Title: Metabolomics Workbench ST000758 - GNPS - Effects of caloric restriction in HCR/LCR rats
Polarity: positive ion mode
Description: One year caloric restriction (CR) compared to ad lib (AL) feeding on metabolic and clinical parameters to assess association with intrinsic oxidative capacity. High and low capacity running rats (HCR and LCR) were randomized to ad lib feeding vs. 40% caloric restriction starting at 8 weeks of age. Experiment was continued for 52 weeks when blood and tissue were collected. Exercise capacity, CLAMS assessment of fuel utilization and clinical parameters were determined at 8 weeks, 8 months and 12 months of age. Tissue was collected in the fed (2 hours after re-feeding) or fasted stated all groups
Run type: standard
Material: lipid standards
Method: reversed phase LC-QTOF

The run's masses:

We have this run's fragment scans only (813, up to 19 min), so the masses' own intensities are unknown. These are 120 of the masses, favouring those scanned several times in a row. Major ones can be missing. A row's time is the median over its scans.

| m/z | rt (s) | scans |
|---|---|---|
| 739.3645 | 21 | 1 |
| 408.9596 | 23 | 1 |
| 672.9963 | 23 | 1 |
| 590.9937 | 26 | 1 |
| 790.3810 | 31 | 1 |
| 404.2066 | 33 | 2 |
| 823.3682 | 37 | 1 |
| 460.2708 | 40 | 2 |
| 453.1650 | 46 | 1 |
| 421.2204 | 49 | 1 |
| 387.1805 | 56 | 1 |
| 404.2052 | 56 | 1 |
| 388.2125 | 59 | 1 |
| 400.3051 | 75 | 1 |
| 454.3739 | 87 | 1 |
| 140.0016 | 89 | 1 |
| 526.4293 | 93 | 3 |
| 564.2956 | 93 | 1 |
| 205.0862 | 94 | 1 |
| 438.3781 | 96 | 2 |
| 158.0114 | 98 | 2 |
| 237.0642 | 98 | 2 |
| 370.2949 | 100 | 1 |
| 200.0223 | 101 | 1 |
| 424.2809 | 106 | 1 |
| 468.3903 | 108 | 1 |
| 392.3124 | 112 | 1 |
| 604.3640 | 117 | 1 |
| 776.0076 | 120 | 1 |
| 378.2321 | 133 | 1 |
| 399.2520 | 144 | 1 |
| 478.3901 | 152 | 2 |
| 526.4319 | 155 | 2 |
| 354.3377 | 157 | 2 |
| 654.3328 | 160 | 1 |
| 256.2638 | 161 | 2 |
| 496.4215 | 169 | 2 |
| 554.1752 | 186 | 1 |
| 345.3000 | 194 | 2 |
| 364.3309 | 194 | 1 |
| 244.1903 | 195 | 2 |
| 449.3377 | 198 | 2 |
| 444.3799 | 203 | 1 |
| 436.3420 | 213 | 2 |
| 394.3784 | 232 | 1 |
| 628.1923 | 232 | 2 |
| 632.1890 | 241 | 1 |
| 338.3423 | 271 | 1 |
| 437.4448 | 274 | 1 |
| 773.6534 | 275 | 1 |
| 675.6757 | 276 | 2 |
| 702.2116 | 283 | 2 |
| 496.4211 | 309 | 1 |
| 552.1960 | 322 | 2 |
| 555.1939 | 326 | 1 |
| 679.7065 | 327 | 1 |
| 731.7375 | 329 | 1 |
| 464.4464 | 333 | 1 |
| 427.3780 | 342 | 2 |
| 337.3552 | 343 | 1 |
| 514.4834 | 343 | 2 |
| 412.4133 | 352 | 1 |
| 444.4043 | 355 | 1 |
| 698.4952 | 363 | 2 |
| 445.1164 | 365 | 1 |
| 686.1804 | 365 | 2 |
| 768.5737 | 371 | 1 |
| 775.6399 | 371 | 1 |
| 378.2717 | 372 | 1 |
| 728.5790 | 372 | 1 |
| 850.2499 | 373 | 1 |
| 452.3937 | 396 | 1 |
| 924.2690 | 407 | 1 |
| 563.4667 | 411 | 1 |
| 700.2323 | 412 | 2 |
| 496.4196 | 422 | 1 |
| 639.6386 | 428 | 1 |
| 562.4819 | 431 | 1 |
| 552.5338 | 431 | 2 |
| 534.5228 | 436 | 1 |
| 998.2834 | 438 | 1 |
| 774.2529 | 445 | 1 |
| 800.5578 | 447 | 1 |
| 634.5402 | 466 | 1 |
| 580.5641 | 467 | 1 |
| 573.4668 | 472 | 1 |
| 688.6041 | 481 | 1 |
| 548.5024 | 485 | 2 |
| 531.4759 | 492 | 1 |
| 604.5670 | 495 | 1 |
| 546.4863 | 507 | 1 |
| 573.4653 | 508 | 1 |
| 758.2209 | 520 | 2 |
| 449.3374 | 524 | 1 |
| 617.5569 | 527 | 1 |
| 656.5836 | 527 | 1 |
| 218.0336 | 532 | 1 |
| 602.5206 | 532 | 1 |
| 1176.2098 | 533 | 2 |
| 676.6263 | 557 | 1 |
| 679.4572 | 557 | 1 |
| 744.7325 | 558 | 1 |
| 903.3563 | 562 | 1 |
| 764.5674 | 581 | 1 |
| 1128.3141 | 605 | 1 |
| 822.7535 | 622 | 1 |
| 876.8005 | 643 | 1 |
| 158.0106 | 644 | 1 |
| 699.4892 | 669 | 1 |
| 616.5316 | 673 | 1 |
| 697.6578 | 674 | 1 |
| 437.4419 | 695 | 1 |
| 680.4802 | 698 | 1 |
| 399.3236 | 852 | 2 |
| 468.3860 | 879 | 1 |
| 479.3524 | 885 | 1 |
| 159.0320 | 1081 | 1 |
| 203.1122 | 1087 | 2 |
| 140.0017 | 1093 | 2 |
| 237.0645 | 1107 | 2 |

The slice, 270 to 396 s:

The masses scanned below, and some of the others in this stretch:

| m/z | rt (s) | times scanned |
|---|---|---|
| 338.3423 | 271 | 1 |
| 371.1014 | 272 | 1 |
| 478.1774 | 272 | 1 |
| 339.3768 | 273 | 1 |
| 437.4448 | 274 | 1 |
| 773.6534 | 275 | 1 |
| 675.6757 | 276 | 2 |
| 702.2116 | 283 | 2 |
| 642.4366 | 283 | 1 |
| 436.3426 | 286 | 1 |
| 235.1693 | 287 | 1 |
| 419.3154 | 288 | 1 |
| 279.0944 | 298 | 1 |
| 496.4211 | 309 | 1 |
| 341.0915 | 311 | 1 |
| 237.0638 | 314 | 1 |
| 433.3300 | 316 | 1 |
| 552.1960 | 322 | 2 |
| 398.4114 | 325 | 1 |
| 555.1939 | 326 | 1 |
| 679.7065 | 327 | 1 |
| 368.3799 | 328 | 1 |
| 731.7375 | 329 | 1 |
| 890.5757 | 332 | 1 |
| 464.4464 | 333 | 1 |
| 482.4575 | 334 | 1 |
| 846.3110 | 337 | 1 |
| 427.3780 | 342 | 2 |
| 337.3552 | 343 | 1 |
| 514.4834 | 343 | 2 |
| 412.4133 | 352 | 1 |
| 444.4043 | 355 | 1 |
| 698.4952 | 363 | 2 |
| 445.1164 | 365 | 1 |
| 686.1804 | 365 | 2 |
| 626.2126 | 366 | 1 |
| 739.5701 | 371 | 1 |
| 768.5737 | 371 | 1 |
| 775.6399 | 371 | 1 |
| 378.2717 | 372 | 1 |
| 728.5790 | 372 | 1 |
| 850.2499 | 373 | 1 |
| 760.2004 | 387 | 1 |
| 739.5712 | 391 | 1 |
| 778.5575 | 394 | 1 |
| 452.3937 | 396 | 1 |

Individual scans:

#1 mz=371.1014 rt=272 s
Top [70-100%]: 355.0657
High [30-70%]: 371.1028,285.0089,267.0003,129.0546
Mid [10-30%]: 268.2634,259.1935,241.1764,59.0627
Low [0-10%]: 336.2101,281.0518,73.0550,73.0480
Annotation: Likely siloxane background ion. (p = 0.95)

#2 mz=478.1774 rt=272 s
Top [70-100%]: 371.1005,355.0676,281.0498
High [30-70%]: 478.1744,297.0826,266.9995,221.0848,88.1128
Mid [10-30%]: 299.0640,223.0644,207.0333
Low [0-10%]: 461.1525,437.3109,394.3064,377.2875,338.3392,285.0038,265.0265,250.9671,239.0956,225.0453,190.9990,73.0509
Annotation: By mass alone: 88.1128 C5H14N+. Formula: undetermined. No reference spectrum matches. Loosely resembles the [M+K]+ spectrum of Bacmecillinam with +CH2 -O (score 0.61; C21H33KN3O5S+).

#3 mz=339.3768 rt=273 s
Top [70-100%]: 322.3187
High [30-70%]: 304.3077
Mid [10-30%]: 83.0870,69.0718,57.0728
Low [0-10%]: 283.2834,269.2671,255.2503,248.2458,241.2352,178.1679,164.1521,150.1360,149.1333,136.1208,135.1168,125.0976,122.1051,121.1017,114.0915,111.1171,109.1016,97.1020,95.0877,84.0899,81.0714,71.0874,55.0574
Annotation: By mass alone: 135.1168 C10H15+, 121.1017 C9H13+, 97.1020 C7H13+. Formula: undetermined. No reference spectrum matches.

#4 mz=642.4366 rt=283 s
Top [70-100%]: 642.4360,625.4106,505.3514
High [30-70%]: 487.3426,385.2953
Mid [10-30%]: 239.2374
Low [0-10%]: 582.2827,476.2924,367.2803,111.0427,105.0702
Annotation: Mass differences fit NH3 to 625.4106. By mass alone: 105.0702 C8H9+. Formula: undetermined. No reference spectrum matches.

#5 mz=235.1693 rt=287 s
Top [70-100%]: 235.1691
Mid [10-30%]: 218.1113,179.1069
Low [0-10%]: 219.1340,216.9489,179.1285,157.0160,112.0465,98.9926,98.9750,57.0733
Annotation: Likely formula C15H22O2 ([M+H]+, ion C15H23O2+).

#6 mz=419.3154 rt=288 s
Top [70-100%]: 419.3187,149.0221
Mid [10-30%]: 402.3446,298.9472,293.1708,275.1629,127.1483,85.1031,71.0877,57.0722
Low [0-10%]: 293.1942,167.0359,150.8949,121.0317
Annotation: Ion formula probably C26H43O4+. A better scan would help confirm this.

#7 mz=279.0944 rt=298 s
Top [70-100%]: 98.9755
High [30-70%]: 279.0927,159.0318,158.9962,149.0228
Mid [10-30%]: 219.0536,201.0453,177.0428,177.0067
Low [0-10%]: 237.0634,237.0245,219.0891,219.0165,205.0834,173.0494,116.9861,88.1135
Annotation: The ion is C18H16OP+. Much of the strong signal is not assigned to this ion.

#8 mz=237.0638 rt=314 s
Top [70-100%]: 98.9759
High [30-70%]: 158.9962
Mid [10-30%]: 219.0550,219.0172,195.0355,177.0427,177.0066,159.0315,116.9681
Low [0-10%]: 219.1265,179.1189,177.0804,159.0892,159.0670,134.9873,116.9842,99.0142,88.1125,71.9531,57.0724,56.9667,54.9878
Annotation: Mass differences fit C2H4O2 to 177.0427. By mass alone: 88.1125 C5H14N+. Formula: undetermined. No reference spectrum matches.

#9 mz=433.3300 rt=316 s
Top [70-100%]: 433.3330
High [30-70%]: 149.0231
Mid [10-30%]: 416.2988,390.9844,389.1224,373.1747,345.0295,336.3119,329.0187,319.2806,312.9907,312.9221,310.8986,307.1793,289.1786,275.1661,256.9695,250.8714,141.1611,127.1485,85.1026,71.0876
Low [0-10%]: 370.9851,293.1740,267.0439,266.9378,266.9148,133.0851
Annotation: The ion is C27H45O4+.

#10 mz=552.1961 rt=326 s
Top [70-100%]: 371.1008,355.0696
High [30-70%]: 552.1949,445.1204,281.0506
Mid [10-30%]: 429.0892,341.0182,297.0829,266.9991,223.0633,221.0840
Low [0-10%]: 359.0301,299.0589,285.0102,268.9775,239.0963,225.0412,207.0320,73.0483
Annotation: Formula: undetermined. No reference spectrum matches. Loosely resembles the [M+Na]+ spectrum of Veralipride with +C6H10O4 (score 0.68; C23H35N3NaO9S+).

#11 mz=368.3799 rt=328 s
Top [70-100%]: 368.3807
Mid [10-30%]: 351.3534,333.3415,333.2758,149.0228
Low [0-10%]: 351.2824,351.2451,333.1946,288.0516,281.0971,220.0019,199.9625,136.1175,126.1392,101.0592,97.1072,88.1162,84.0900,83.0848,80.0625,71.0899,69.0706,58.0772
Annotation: Mass differences fit NH3 to 351.3534. By mass alone: 83.0848 C6H11+, 69.0706 C5H9+. Formula: undetermined. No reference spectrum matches.

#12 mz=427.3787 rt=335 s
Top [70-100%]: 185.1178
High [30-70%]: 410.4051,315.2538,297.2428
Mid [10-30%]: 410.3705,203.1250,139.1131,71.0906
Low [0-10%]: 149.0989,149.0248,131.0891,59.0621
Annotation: Likely formula C26H50O4 ([M+H]+, ion C26H51O4+). (p = 0.93). Likely class: Fatty Acyls. A better scan would help confirm this.
Annotated peaks:
  315.2538 = C18H35O4+
  297.2428 = C18H33O3+
  185.1178 = C10H17O3+

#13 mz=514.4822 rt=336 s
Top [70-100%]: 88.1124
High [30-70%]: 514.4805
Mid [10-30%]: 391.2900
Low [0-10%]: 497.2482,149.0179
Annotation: Ion formula probably C31H64NO4+. (p = 0.53)

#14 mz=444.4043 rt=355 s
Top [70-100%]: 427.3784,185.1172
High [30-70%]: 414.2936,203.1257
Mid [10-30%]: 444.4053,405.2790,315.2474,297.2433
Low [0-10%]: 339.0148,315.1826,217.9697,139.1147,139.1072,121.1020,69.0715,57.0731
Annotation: Ion formula probably C26H54NO4+. This spectrum alone may not be enough to confirm it. (p = 0.64).
Annotated peaks:
  444.4053 = C26H54NO4+ (precursor)
  427.3784 = C26H51O4+ (NH3 lost)
  185.1172 = C10H17O3+
Structure candidates for C26H50O4 [M+NH4]+, most likely first:
  0.19 bis (2ethylhexyl) sebacate, CCCCC(CC)COC(=O)CCCCCCCCC(=O)OCC(CC)CCCC
  0.04 Dioctyl sebacate, CCCCCCCCOC(=O)CCCCCCCCC(=O)OCCCCCCCC
  0.77 other

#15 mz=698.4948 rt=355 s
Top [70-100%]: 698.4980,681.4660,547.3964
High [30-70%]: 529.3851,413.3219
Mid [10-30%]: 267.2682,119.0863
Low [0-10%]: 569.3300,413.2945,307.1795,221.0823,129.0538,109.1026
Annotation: Mass differences fit NH3 to 681.4660. By mass alone: 119.0863 C9H11+. Candidate ion formulas, none certain: C40H69NNaO7+ 0.12. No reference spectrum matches.

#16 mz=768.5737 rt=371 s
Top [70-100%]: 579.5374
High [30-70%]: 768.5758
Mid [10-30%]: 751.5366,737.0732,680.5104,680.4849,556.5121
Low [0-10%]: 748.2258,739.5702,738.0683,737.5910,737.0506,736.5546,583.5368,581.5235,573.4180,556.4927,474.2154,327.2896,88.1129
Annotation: [M+NH4]+ of PG 34:0, C40H79O10P (rule-based lipid annotation).
Annotated peaks:
  768.5758 = C40H83NO10P+ (precursor)
  680.5104 = C40H73O6P+•
  680.4849 = C35H71NO9P+ (C5H12O lost)
  579.5374 = C37H71O4+
  556.5121 = C37H66NO2+

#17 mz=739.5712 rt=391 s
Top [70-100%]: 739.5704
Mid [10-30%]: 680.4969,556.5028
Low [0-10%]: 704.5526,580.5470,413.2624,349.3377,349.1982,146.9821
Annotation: Likely formula C40H81N2O6P ([M+Na]+, ion C40H81N2NaO6P+). (p = 0.95).
Annotated peaks:
  739.5704 = C40H81N2NaO6P+ (precursor)
  680.4969 = C37H72NNaO6P+ (C3H9N lost)

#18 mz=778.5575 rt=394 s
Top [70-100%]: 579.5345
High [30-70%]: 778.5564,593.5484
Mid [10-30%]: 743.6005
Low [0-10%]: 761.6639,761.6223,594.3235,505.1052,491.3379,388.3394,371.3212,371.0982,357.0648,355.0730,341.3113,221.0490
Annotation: Level 3: PS 35:0 | C41H80NO10P | [M+H]+.
Annotated peaks:
  778.5564 = C41H81NO10P+ (precursor)
  593.5484 = C38H73O4+
  579.5345 = C37H71O4+

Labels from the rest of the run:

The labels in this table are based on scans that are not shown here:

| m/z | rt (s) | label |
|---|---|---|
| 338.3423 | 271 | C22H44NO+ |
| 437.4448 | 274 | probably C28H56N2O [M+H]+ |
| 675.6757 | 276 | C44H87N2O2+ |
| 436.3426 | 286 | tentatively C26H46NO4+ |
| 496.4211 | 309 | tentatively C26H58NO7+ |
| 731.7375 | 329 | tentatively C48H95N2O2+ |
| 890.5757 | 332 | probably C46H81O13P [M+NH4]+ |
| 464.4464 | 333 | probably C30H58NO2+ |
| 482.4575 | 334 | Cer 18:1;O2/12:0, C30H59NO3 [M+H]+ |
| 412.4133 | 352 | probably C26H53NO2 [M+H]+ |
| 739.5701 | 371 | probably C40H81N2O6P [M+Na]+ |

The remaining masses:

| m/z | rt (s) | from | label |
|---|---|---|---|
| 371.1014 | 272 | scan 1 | probably a siloxane background ion |
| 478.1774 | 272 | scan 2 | no label |
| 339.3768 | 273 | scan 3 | no label |
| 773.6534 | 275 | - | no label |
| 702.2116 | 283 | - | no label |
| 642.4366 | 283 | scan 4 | no label |
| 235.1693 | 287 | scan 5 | probably C15H22O2 [M+H]+ |
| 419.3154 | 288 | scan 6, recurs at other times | tentatively C26H43O4+ (perhaps background, or a peak's tail) |
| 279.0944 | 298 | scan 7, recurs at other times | probably C18H16OP+ (the spectrum may be mixed) (perhaps background, or a peak's tail) |
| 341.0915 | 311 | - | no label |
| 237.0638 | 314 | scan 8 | no label |
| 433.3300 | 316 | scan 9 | probably C27H45O4+ |
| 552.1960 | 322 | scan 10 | no label |
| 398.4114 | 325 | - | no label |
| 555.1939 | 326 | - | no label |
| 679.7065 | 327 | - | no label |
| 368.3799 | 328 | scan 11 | no label |
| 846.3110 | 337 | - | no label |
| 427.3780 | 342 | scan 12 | probably C26H50O4 [M+H]+ |
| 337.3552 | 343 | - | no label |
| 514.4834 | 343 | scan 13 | tentatively C31H64NO4+ |
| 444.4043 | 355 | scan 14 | tentatively C26H54NO4+ |
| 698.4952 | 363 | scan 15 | no label |
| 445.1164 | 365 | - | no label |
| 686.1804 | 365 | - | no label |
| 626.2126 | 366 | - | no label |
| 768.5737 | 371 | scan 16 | PG 34:0 or its isomer BMP, C40H79O10P [M+NH4]+ |
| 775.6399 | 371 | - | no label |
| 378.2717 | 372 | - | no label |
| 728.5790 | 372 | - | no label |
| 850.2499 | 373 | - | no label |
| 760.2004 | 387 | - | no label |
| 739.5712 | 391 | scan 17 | probably C40H81N2O6P [M+Na]+ |
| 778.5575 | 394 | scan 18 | PS 35:0, C41H80NO10P [M+H]+ |
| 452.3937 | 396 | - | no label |